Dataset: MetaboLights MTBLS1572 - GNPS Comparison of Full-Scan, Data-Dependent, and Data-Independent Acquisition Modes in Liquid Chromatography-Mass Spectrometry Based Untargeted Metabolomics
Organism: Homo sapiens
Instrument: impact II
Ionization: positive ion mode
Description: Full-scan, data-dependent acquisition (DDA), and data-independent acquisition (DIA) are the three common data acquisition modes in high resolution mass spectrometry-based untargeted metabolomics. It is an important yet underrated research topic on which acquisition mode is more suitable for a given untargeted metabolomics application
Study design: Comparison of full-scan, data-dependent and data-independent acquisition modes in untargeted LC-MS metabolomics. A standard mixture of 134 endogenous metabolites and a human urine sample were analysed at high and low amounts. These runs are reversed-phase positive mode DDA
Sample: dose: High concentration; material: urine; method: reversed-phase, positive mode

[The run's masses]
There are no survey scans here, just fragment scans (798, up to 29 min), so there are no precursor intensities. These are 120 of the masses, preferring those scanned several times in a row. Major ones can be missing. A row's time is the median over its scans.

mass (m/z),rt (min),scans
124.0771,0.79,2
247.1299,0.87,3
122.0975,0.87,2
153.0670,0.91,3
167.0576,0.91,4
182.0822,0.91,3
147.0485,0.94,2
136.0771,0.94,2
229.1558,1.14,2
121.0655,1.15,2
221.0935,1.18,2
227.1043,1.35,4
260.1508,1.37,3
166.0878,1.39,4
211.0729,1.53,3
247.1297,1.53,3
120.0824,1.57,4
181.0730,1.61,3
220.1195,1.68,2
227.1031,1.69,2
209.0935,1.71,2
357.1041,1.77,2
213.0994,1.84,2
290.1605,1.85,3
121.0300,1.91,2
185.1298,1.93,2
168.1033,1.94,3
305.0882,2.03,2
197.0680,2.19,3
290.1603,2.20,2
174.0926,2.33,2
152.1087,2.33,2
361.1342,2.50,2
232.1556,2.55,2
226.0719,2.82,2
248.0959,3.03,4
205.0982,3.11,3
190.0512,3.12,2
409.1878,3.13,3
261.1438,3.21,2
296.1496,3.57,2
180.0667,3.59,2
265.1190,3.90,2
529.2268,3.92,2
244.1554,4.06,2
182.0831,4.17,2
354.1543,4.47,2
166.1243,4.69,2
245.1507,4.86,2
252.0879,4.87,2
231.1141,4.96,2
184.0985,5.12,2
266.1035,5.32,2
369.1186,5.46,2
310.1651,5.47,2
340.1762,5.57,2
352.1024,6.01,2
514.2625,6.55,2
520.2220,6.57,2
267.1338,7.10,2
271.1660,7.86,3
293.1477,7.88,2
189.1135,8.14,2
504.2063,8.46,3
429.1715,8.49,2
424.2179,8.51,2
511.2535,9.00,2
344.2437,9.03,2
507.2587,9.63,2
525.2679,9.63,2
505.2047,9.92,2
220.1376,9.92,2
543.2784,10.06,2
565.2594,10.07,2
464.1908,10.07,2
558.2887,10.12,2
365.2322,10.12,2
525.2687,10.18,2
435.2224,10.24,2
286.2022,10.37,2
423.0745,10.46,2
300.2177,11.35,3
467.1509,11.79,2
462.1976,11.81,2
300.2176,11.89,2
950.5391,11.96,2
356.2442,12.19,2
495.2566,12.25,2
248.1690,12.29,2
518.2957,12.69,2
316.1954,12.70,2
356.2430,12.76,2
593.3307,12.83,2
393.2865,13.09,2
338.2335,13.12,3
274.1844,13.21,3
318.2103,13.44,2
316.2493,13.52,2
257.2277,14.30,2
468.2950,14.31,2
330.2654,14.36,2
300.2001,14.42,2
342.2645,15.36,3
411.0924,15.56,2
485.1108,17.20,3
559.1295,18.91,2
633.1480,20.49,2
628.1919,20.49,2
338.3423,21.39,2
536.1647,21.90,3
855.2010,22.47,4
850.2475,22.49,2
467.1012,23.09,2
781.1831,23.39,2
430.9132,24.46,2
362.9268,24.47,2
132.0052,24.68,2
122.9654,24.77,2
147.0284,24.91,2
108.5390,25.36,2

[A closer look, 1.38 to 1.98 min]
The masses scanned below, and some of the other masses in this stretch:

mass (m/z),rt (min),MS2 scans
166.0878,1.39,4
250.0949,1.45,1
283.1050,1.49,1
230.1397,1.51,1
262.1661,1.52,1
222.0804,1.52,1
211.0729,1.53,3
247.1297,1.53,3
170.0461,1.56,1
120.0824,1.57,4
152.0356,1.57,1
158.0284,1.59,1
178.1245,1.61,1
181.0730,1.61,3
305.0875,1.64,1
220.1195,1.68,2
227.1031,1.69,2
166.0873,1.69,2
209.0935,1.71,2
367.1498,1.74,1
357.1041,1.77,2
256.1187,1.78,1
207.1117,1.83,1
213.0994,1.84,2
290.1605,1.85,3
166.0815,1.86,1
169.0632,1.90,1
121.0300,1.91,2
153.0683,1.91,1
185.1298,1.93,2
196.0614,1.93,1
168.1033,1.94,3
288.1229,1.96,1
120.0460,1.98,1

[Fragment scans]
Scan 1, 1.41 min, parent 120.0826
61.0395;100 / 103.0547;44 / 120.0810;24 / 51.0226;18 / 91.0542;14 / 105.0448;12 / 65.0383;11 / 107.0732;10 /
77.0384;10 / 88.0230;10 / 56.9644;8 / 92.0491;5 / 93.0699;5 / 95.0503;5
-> Composition C8H10N+; not identified further. Possibly formed in the source.

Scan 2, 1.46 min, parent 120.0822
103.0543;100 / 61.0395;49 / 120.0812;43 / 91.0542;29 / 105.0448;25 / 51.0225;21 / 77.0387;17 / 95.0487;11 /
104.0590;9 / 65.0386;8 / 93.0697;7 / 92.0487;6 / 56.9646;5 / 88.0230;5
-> Composition C8H10N+; not identified further. Possibly formed in the source.
Annotated peaks:
  120.0812: C8H10N+ precursor
  103.0543: C8H7+ loss of NH3
  93.0697: C7H9+ loss of HCN
  92.0487: C6H6N+ loss of C2H4
  91.0542: C7H7+ loss of CH3N
  77.0387: C6H5+ loss of C2H5N
  65.0386: C5H5+ loss of C3H5N
  51.0225: C4H3+ loss of C4H7N

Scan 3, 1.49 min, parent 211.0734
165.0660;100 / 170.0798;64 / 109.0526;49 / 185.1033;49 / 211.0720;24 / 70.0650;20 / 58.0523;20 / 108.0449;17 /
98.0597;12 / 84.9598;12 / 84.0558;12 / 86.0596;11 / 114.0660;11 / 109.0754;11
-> Likely formula C9H10N2O4 ([M+H]+, ion C9H11N2O4+). Likely class: Carboxylic acids and derivatives.
Candidates for C9H10N2O4 [M+H]+, with the chance of each:
  0.22 2-[(1-methyl-6-oxopyridine-3-carbonyl)amino]acetic acid, Cn1cc(C(=O)NCC(=O)O)ccc1=O
  0.78 other
Annotated peaks:
  211.0720: C9H11N2O4+ precursor
  165.0660: C8H9N2O2+ loss of CH2O2
  109.0754: C6H9N2+ loss of C3H2O4
  108.0449: C6H6NO+ loss of C3H5NO3
  98.0597: C5H8NO+ loss of C4H3NO3
  86.0596: C4H8NO+ loss of C5H3NO3
  70.0650: C4H8N+ loss of C5H3NO4

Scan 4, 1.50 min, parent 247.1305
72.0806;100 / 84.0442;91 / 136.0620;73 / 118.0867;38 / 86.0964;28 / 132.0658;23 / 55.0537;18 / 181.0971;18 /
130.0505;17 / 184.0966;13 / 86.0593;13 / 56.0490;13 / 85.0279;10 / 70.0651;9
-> [M+H]+ of C10H18N2O5; best candidate, uncertain: gamma-glutamylvaline, CC(C)C(NC(=O)CCC(N)C(=O)O)C(=O)O. A better scan would help confirm this.
Candidates for C10H18N2O5 [M+H]+, with the chance of each:
  0.63 gamma-glutamylvaline, CC(C)C(NC(=O)CCC(N)C(=O)O)C(=O)O
  0.04 2-amino-5-[[(1S)-1-carboxybutyl]amino]-5-oxopentanoic acid, CCCC(NC(=O)CCC(N)C(=O)O)C(=O)O
  0.33 other
Annotated peaks:
  184.0966: C9H14NO3+ loss of CH5NO2
  181.0971: C9H13N2O2+
  136.0620: C4H10NO4+ loss of C6H9NO
  132.0658: C5H10NO3+ loss of C5H9NO2
  130.0505: C5H8NO3+ loss of C5H11NO2
  118.0867: C5H12NO2+ loss of C5H7NO3
  86.0964: C5H12N+ loss of C5H7NO5
  86.0593: C4H8NO+ loss of C6H11NO4
  85.0279: C4H5O2+ loss of C6H14N2O3
  84.0442: C4H6NO+ loss of C6H13NO4
  72.0806: C4H10N+ loss of C6H9NO5
  70.0651: C4H8N+ loss of C6H11NO5
  56.0490: C3H6N+ loss of C7H13NO5
  55.0537: C4H7+ loss of C6H12N2O5

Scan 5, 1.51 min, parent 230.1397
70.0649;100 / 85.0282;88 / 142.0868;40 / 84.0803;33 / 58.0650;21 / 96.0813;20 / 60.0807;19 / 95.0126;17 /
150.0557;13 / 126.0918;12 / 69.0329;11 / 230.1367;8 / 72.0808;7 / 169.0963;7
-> Level 3: CAR 4:1 | C11H19NO4 | [M+H]+.
Annotated peaks:
  230.1367: C11H20NO4+ precursor
  150.0557: C8H8NO2+
  142.0868: C7H12NO2+ loss of C4H8O2
  126.0918: C7H12NO+ loss of C4H8O3
  96.0813: C6H10N+ loss of C5H10O4
  95.0126: C5H3O2+
  85.0282: C4H5O2+ loss of C7H15NO2
  84.0803: C5H10N+ loss of C6H10O4
  72.0808: C4H10N+ loss of C7H10O4
  70.0649: C4H8N+ loss of C7H12O4
  69.0329: C4H5O+ loss of C7H15NO3
  60.0807: C3H10N+ loss of C8H10O4
  58.0650: C3H8N+ loss of C8H12O4

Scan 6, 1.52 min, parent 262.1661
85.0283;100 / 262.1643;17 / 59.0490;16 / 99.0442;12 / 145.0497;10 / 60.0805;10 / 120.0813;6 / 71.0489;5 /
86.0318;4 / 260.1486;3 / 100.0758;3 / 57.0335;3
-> Level 3: CAR 5:0;O | C12H23NO5 | [M+H]+.
Annotated peaks:
  262.1643: C12H24NO5+ precursor
  145.0497: C6H9O4+ loss of C6H15NO
  120.0813: C8H10N+
  99.0442: C5H7O2+ loss of C7H17NO3
  85.0283: C4H5O2+ loss of C8H19NO3
  71.0489: C4H7O+ loss of C8H17NO4
  60.0805: C3H10N+
  59.0490: C3H7O+

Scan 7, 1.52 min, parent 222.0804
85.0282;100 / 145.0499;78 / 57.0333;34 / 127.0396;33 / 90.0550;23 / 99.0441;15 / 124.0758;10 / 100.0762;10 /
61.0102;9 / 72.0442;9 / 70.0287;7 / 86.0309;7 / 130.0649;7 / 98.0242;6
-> Ion C8H16NO4S+; neutral C8H15NO4S, RDBE 2; structure open.
Annotated peaks:
  145.0499: C6H9O4+ loss of C2H7NS
  127.0396: C6H7O3+
  124.0758: C7H10NO+
  100.0762: C5H10NO+ loss of C3H6O3S
  99.0441: C5H7O2+ loss of C3H9NO2S
  98.0242: C4H4NO2+
  90.0550: C3H8NO2+ loss of C5H8O2S
  85.0282: C4H5O2+ loss of C4H11NO2S
  72.0442: C3H6NO+ loss of C5H10O3S
  70.0287: C3H4NO+ loss of C5H12O3S
  61.0102: C2H5S+ loss of C6H11NO4
  57.0333: C3H5O+ loss of C5H11NO3S

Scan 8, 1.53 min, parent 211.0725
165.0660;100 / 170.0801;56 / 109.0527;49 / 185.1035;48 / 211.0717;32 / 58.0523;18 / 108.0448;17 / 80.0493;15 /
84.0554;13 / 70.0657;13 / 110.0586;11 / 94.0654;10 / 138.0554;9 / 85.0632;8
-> Likely formula C9H10N2O4 ([M+H]+, ion C9H11N2O4+). Likely class: Carboxylic acids and derivatives.
Candidates for C9H10N2O4 [M+H]+, with the chance of each:
  0.23 2-[(1-methyl-6-oxopyridine-3-carbonyl)amino]acetic acid, Cn1cc(C(=O)NCC(=O)O)ccc1=O
  0.77 other
Annotated peaks:
  211.0717: C9H11N2O4+ precursor
  165.0660: C8H9N2O2+ loss of CH2O2
  138.0554: C7H8NO2+ loss of C2H3NO2
  108.0448: C6H6NO+ loss of C3H5NO3
  94.0654: C6H8N+ loss of C3H3NO4
  80.0493: C5H6N+ loss of C4H5NO4
  70.0657: C4H8N+ loss of C5H3NO4

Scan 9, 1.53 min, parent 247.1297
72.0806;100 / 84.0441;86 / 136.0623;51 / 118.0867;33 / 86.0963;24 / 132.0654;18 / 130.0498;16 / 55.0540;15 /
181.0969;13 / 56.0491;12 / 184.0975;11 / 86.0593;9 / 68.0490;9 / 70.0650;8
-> [M+H]+ of C10H18N2O5; best candidate, uncertain: gamma-glutamylvaline, CC(C)C(NC(=O)CCC(N)C(=O)O)C(=O)O. Likely class: Carboxylic acids and derivatives.
Candidates for C10H18N2O5 [M+H]+, with the chance of each:
  0.67 gamma-glutamylvaline, CC(C)C(NC(=O)CCC(N)C(=O)O)C(=O)O
  0.04 2-amino-5-[[(1S)-1-carboxybutyl]amino]-5-oxopentanoic acid, CCCC(NC(=O)CCC(N)C(=O)O)C(=O)O
  0.29 other
Annotated peaks:
  184.0975: C9H14NO3+ loss of CH5NO2
  181.0969: C9H13N2O2+
  132.0654: C5H10NO3+ loss of C5H9NO2
  130.0498: C5H8NO3+ loss of C5H11NO2
  118.0867: C5H12NO2+ loss of C5H7NO3
  86.0963: C5H12N+ loss of C5H7NO5
  86.0593: C4H8NO+ loss of C6H11NO4
  84.0441: C4H6NO+ loss of C6H13NO4
  72.0806: C4H10N+ loss of C6H9NO5
  70.0650: C4H8N+ loss of C6H11NO5
  68.0490: C4H6N+ loss of C6H13NO5
  56.0491: C3H6N+ loss of C7H13NO5
  55.0540: C4H7+ loss of C6H12N2O5

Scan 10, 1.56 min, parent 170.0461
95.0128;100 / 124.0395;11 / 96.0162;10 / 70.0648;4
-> [M+H]+ of C7H7NO4: N-(2-furoyl)glycine, O=C(O)CNC(=O)c1ccco1. Likely class: Carboxylic acids and derivatives.
Candidates for C7H7NO4 [M+H]+, with the chance of each:
  0.92 N-(2-furoyl)glycine, O=C(O)CNC(=O)c1ccco1
  0.08 other
Annotated peaks:
  124.0395: C6H6NO2+ loss of CH2O2
  95.0128: C5H3O2+ (*C(=O)c1ccco1)
  70.0648: C4H8N+ loss of C3O4

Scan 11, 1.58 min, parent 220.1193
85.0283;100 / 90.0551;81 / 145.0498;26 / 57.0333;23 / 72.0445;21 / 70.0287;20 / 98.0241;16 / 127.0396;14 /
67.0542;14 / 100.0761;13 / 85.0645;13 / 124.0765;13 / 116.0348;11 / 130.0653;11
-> [M+H]+ of C9H17NO5; best candidate, uncertain: pantothenic acid, CC(C)(CO)C(O)C(=O)NCCC(=O)O.
Candidates for C9H17NO5 [M+H]+, with the chance of each:
  0.61 pantothenic acid, CC(C)(CO)C(O)C(=O)NCCC(=O)O
  0.09 CC(C)(CO)C(O)C(=O)OCCC(N)=O
  0.05 3-[(2,4-dihydroxy-4-methylpentanoyl)amino]propanoic acid, CC(C)(O)CC(O)C(=O)NCCC(=O)O
  0.04 3-[(3,5-dihydroxy-3-methylpentanoyl)amino]propanoic acid, CC(O)(CCO)CC(=O)NCCC(=O)O
  0.21 other
Annotated peaks:
  145.0498: C6H9O4+ loss of C3H9NO
  130.0653: C9H8N+
  127.0396: C6H7O3+
  124.0765: C7H10NO+
  116.0348: C4H6NO3+ loss of C5H12O2
  100.0761: C5H10NO+ loss of C4H8O4
  98.0241: C4H4NO2+
  90.0551: C3H8NO2+ loss of C6H10O3
  85.0645: C5H9O+ loss of C4H9NO4
  85.0283: C4H5O2+ loss of C5H13NO3
  72.0445: C3H6NO+ loss of C6H12O4
  70.0287: C3H4NO+ loss of C6H14O4
  67.0542: C5H7+ loss of C4H11NO5
  57.0333: C3H5O+ loss of C6H13NO4

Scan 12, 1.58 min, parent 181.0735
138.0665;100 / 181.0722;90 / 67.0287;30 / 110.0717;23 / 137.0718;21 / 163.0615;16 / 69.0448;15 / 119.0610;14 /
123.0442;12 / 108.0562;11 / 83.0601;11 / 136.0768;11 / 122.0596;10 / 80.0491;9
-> Likely Theobromine, Cn1cnc2c1c(=O)[nH]c(=O)n2C (C7H8N4O2, [M+H]+).
Candidates for C7H8N4O2 [M+H]+, with the chance of each:
  0.80 Theobromine, Cn1cnc2c1c(=O)[nH]c(=O)n2C
  0.04 3,7-dimethyl-9H-purine-6,8-dione, Cn1cnc(=O)c2c1[nH]c(=O)n2C
  0.16 other
Annotated peaks:
  181.0722: C7H9N4O2+ precursor
  163.0615: C7H7N4O+ loss of H2O
  138.0665: C6H8N3O+ loss of HNCO
  110.0717: C5H8N3+ loss of C2HNO2
  108.0562: C5H6N3+ loss of C2H3NO2
  83.0601: C4H7N2+ loss of C3H2N2O2
  80.0491: C5H6N+ loss of C2H3N3O2
  69.0448: C3H5N2+ loss of C4H4N2O2
  67.0287: C3H3N2+ loss of C4H6N2O2

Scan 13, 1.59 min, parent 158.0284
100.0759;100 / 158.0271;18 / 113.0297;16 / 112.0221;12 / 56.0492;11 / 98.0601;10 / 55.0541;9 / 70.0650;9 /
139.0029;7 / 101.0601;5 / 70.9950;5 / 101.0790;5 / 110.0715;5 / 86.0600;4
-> Mass differences fit CH2O2 to 112.0221. Fragments with one fitting formula: 70.0650 C4H8N+, 56.0492 C3H6N+, 55.0541 C4H7+.

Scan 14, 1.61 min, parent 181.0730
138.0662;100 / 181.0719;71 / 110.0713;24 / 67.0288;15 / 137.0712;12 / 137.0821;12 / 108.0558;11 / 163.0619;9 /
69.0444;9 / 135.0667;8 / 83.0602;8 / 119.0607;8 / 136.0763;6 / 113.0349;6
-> Level 3: C7H8N4O2 | [M+H]+ | Theobromine or isomer | Cn1cnc2c1c(=O)[nH]c(=O)n2C.
Annotated peaks:
  181.0719: C7H9N4O2+ precursor
  163.0619: C7H7N4O+ loss of H2O
  138.0662: C6H8N3O+ loss of HNCO
  137.0821: C6H9N4+ loss of CO2
  135.0667: C6H7N4+ loss of CH2O2
  113.0349: C4H5N2O2+ loss of C3H4N2
  110.0713: C5H8N3+ loss of C2HNO2
  108.0558: C5H6N3+ loss of C2H3NO2
  83.0602: C4H7N2+ loss of C3H2N2O2
  69.0444: C3H5N2+ loss of C4H4N2O2
  67.0288: C3H3N2+ loss of C4H6N2O2

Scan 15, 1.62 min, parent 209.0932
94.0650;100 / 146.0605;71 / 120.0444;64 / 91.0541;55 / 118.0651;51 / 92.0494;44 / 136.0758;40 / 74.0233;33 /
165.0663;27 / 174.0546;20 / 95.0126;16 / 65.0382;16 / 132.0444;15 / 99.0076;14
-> [M+H]+ of C10H12N2O3. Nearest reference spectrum Kynurenine, C(N)(CC(=O)c1ccccc1N)C(=O)O; the fit is partial, so an isomer is as likely.
Annotated peaks:
  174.0546: C10H8NO2+ loss of H2O + NH3
  146.0605: C9H8NO+ loss of CH5NO2
  136.0758: C8H10NO+ loss of C2H3NO2
  132.0444: C8H6NO+ loss of C2H7NO2
  120.0444: C7H6NO+ loss of C3H7NO2
  118.0651: C8H8N+ loss of C2H5NO3
  99.0076: C4H3O3+ loss of C6H10N2
  94.0650: C6H8N+ loss of C4H5NO3
  92.0494: C6H6N+ loss of C4H7NO3
  91.0541: C7H7+ loss of C3H6N2O3
  74.0233: C2H4NO2+ loss of C8H9NO
  65.0382: C5H5+ loss of C5H8N2O3

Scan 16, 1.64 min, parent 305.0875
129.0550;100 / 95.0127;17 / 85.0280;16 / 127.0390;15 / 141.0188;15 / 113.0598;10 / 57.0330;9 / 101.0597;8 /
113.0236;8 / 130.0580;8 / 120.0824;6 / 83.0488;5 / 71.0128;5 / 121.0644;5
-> Likely formula C12H16O9 ([M+H]+, ion C12H17O9+).
Candidates for C12H16O9 [M+H]+, with the chance of each:
  0.16 CC1=C(OC2OC(C(=O)O)C(O)C(O)C2O)C(=O)C(C)O1 (in silico)
  0.84 other
Annotated peaks:
  141.0188: C6H5O4+ loss of C6H12O5
  129.0550: C6H9O3+ loss of C6H8O6
  127.0390: C6H7O3+ loss of C6H10O6
  121.0644: C8H9O+ loss of C4H8O8
  113.0598: C6H9O2+ loss of C6H8O7
  113.0236: C5H5O3+ loss of C7H12O6
  101.0597: C5H9O2+
  95.0127: C5H3O2+
  85.0280: C4H5O2+
  83.0488: C5H7O+
  71.0128: C3H3O2+
  57.0330: C3H5O+

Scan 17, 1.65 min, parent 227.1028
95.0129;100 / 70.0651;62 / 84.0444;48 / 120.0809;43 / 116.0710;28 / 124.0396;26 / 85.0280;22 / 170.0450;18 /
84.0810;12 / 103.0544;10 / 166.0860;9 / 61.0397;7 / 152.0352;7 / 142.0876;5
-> [M+H]+ of C10H14N2O4; a weak lead is PyroGlu-Pro, O=C1CCC(C(=O)N2CCCC2C(=O)O)N1 or something close to it. Likely class: Carboxylic acids and derivatives.
Annotated peaks:
  170.0450: C7H8NO4+ loss of C3H7N
  166.0860: C9H12NO2+ loss of CH3NO2
  152.0352: C7H6NO3+ loss of C3H9NO
  142.0876: C7H12NO2+ loss of C3H3NO2
  124.0396: C6H6NO2+ loss of C4H9NO2
  120.0809: C8H10N+ loss of C2H5NO4
  116.0710: C5H10NO2+ loss of C5H5NO2
  103.0544: C8H7+ loss of C2H8N2O4
  95.0129: C5H3O2+ loss of C5H12N2O2
  85.0280: C4H5O2+ loss of C6H10N2O2
  84.0810: C5H10N+ loss of C5H5NO4
  84.0444: C4H6NO+ loss of C6H9NO3
  70.0651: C4H8N+ loss of C6H7NO4

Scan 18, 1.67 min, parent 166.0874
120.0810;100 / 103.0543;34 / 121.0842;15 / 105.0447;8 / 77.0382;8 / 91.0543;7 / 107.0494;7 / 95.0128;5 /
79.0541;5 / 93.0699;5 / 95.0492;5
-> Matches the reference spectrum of Phenylalanine. Formula C9H11NO2, ion [M+H]+, structure NC(Cc1ccccc1)C(=O)O. No standard was run, so an isomer is possible.
Annotated peaks:
  120.0810: C8H10N+ phenylalanine immonium
  107.0494: C7H7O+ loss of C2H5NO
  103.0543: C8H7+ loss of CH5NO2
  93.0699: C7H9+ (*Cc1ccccc1)
  91.0543: C7H7+ benzyl/tropylium
  79.0541: C6H7+ (*c1ccccc1)
  77.0382: C6H5+ phenyl

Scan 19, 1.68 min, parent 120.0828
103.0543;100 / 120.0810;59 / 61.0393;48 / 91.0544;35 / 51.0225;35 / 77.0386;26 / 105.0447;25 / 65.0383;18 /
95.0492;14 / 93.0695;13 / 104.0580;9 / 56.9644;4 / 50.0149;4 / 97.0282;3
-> Composition C8H10N+; not identified further.
Annotated peaks:
  120.0810: C8H10N+ precursor
  103.0543: C8H7+ loss of NH3
  93.0695: C7H9+ loss of HCN
  91.0544: C7H7+ loss of CH3N
  77.0386: C6H5+ loss of C2H5N
  65.0383: C5H5+ loss of C3H5N
  51.0225: C4H3+ loss of C4H7N

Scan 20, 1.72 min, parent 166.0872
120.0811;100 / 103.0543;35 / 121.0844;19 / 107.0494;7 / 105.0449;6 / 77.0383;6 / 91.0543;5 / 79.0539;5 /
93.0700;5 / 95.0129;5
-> Neutral formula C9H11NO2 ([M+H]+); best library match Phenylalanine, SMILES NC(Cc1ccccc1)C(=O)O. Isomers are not excluded. (Organic acids and derivatives > Carboxylic acids and derivatives).
Annotated peaks:
  120.0811: C8H10N+ phenylalanine immonium
  107.0494: C7H7O+ loss of C2H5NO
  103.0543: C8H7+ loss of CH5NO2
  93.0700: C7H9+ (*Cc1ccccc1)
  91.0543: C7H7+ benzyl/tropylium
  79.0539: C6H7+ (*c1ccccc1)
  77.0383: C6H5+ phenyl

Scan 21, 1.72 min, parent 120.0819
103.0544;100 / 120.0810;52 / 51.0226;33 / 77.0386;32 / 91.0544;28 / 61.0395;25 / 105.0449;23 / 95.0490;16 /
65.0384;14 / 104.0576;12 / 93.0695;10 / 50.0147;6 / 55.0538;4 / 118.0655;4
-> Composition C8H10N+; not identified further.
Annotated peaks:
  120.0810: C8H10N+ precursor
  103.0544: C8H7+ loss of NH3
  93.0695: C7H9+ loss of HCN
  91.0544: C7H7+ loss of CH3N
  77.0386: C6H5+ loss of C2H5N
  65.0384: C5H5+ loss of C3H5N
  55.0538: C4H7+ loss of C4H3N
  51.0226: C4H3+ loss of C4H7N

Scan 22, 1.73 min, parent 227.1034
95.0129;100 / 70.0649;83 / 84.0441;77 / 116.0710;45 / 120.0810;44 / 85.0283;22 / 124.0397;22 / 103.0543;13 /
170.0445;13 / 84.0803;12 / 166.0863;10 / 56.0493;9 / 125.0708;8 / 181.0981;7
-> [M+H]+ of C10H14N2O4; a weak lead is PyroGlu-Pro, O=C1CCC(C(=O)N2CCCC2C(=O)O)N1 or something close to it. Likely class: Carboxylic acids and derivatives.
Annotated peaks:
  181.0981: C9H13N2O2+ loss of CH2O2
  170.0445: C7H8NO4+ loss of C3H7N
  166.0863: C9H12NO2+ loss of CH3NO2
  125.0708: C6H9N2O+ loss of C4H6O3
  124.0397: C6H6NO2+ loss of C4H9NO2
  120.0810: C8H10N+ loss of C2H5NO4
  116.0710: C5H10NO2+ loss of C5H5NO2
  103.0543: C8H7+ loss of C2H8N2O4
  95.0129: C5H3O2+ loss of C5H12N2O2
  85.0283: C4H5O2+ loss of C6H10N2O2
  84.0803: C5H10N+ loss of C5H5NO4
  84.0441: C4H6NO+ loss of C6H9NO3
  70.0649: C4H8N+ loss of C6H7NO4
  56.0493: C3H6N+ loss of C7H9NO4

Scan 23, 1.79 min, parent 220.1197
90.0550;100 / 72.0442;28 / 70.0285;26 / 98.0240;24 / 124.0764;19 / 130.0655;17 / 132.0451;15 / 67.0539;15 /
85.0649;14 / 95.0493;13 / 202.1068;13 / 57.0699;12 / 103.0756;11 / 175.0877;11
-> Tentative: pantothenic acid (C9H17NO5, [M+H]+), CC(C)(CO)C(O)C(=O)NCCC(=O)O, or a close isomer.
Annotated peaks:
  202.1068: C9H16NO4+ loss of H2O
  124.0764: C7H10NO+
  103.0756: C5H11O2+ loss of C4H7NO3
  98.0240: C4H4NO2+
  95.0493: C6H7O+
  90.0550: C3H8NO2+ loss of C6H10O3
  85.0649: C5H9O+ loss of C4H9NO4
  72.0442: C3H6NO+ loss of C6H12O4
  70.0285: C3H4NO+ loss of C6H14O4
  67.0539: C5H7+ loss of C4H11NO5
  57.0699: C4H9+ loss of C5H9NO5

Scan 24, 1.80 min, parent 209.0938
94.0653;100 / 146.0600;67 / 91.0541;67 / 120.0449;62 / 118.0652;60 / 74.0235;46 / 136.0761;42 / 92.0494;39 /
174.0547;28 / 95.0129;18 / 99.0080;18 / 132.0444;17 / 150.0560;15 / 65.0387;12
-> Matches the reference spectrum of Kynurenine. Formula C10H12N2O3, ion [M+H]+, structure Nc1ccccc1C(=O)CC(N)C(=O)O. (Organic oxygen compounds / Organooxygen compounds).
Annotated peaks:
  174.0547: C10H8NO2+ loss of H2O + NH3
  150.0560: C8H8NO2+ loss of C2H5NO
  146.0600: C9H8NO+ loss of CH5NO2
  136.0761: C8H10NO+ (*CC(=O)c1ccccc1N)
  132.0444: C8H6NO+ loss of C2H7NO2
  120.0449: C7H6NO+ (*C(=O)c1ccccc1N)
  118.0652: C8H8N+ loss of C2H5NO3
  99.0080: C4H3O3+ loss of C6H10N2
  94.0653: C6H8N+ (*c1ccccc1N)
  92.0494: C6H6N+ (*c1ccccc1N)
  91.0541: C7H7+ loss of C3H6N2O3
  74.0235: C2H4NO2+ loss of C8H9NO
  65.0387: C5H5+ loss of C5H8N2O3

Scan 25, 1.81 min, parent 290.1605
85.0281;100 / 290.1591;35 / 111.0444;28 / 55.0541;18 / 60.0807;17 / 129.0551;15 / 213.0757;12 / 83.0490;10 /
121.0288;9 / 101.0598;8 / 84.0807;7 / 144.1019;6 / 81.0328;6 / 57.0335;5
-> C13H23NO6, seen as [M+H]+: CAR 6:1;O2. Only the carbons, unsaturation and extra oxygens of the chain are known.
Annotated peaks:
  290.1591: C13H24NO6+ precursor
  213.0757: C10H13O5+
  144.1019: C7H14NO2+ loss of C6H10O4
  129.0551: C6H9O3+ loss of C7H15NO3
  111.0444: C6H7O2+ loss of C7H17NO4
  101.0598: C5H9O2+ loss of C8H15NO4
  85.0281: C4H5O2+
  83.0490: C5H7O+
  60.0807: C3H10N+
  57.0335: C3H5O+
  55.0541: C4H7+

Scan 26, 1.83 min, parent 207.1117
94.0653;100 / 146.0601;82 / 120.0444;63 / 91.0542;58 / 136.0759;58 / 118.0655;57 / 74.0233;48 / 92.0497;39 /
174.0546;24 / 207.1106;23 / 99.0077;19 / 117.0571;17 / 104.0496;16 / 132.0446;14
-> Fragments with one fitting formula: 118.0655 C8H8N+, 104.0496 C7H6N+, 94.0653 C6H8N+, 92.0497 C6H6N+, 74.0233 C2H4NO2+.

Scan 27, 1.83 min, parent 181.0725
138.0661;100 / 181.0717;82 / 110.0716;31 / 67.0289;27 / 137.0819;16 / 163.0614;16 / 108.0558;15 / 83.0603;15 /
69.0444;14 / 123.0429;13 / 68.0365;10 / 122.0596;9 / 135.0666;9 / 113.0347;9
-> Tentative: Theobromine (C7H8N4O2, [M+H]+), Cn1cnc2c1c(=O)[nH]c(=O)n2C, or a close isomer. Belongs to Organoheterocyclic compounds / Imidazopyrimidines.
Annotated peaks:
  181.0717: C7H9N4O2+ precursor
  163.0614: C7H7N4O+ loss of H2O
  138.0661: C6H8N3O+ loss of HNCO
  137.0819: C6H9N4+ loss of CO2
  135.0666: C6H7N4+ loss of CH2O2
  113.0347: C4H5N2O2+ loss of C3H4N2
  110.0716: C5H8N3+ loss of C2HNO2
  108.0558: C5H6N3+ loss of C2H3NO2
  83.0603: C4H7N2+ loss of C3H2N2O2
  69.0444: C3H5N2+ loss of C4H4N2O2
  67.0289: C3H3N2+ loss of C4H6N2O2

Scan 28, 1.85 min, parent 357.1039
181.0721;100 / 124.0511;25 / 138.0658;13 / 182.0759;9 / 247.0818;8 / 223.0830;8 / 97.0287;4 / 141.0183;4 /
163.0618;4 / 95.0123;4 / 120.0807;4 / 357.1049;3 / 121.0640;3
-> Mass differences fit C6H8O6 to 181.0721. Tentative formulas, best first: C17H17N4O3S+ 0.36.

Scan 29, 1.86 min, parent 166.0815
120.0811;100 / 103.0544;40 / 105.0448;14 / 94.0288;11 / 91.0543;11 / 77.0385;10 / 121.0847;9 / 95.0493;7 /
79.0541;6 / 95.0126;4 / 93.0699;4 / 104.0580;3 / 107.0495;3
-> Fragments with one fitting formula: 91.0543 C7H7+.

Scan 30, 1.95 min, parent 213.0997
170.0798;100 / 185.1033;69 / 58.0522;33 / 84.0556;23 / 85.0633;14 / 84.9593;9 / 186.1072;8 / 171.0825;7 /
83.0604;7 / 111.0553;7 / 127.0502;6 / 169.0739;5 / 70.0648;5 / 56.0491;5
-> Tentative composition C8H13N4O3+.
Candidates for C8H12N4O3 [M+H]+, with the chance of each:
  0.51 CN(C=O)c1c(N)n(C)c(=O)n(C)c1=O
  0.49 other
Annotated peaks:
  185.1033: C7H13N4O2+ loss of CO
  127.0502: C5H7N2O2+ loss of C3H6N2O
  111.0553: C5H7N2O+ loss of C3H6N2O2
  84.0556: C3H6N3+ loss of C5H7NO3
  83.0604: C4H7N2+ loss of C4H6N2O3
  70.0648: C4H8N+ loss of C4H5N3O3
  56.0491: C3H6N+ loss of C5H7N3O3

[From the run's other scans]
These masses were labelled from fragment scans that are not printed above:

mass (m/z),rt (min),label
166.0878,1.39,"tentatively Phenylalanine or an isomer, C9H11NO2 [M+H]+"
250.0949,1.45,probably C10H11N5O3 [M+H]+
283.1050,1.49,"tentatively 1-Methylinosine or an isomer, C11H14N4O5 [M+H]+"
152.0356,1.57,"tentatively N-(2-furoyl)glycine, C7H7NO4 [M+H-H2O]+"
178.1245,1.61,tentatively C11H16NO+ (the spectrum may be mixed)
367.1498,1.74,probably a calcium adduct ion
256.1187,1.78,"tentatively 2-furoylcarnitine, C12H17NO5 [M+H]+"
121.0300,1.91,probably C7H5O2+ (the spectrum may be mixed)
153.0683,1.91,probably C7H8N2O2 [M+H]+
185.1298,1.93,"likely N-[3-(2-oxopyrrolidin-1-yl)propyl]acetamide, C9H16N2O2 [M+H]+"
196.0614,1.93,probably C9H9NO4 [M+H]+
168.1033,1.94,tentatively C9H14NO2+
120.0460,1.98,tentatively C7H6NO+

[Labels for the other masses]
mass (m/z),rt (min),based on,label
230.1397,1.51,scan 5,"CAR 4:1, C11H19NO4 [M+H]+"
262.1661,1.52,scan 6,"CAR 5:0;O, C12H23NO5 [M+H]+"
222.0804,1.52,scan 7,C8H16NO4S+
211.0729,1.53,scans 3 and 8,probably C9H10N2O4 [M+H]+
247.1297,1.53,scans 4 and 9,"tentatively gamma-glutamylvaline, C10H18N2O5 [M+H]+"
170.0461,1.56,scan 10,"N-(2-furoyl)glycine, C7H7NO4 [M+H]+"
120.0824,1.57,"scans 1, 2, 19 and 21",probably C8H10N+
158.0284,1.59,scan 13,no label
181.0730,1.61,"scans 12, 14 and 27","likely Theobromine, C7H8N4O2 [M+H]+"
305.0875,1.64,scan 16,probably C12H16O9 [M+H]+
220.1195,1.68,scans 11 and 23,"tentatively pantothenic acid, C9H17NO5 [M+H]+"
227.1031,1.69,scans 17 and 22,"tentatively PyroGlu-Pro or an isomer, C10H14N2O4 [M+H]+"
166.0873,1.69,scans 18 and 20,"putatively Phenylalanine, C9H11NO2 [M+H]+"
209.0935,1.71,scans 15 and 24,"putatively Kynurenine, C10H12N2O3 [M+H]+"
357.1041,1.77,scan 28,no label
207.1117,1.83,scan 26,no label
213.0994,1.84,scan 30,tentatively C8H13N4O3+
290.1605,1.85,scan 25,"putatively CAR 6:1;O2, C13H23NO6 [M+H]+"
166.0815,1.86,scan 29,no label
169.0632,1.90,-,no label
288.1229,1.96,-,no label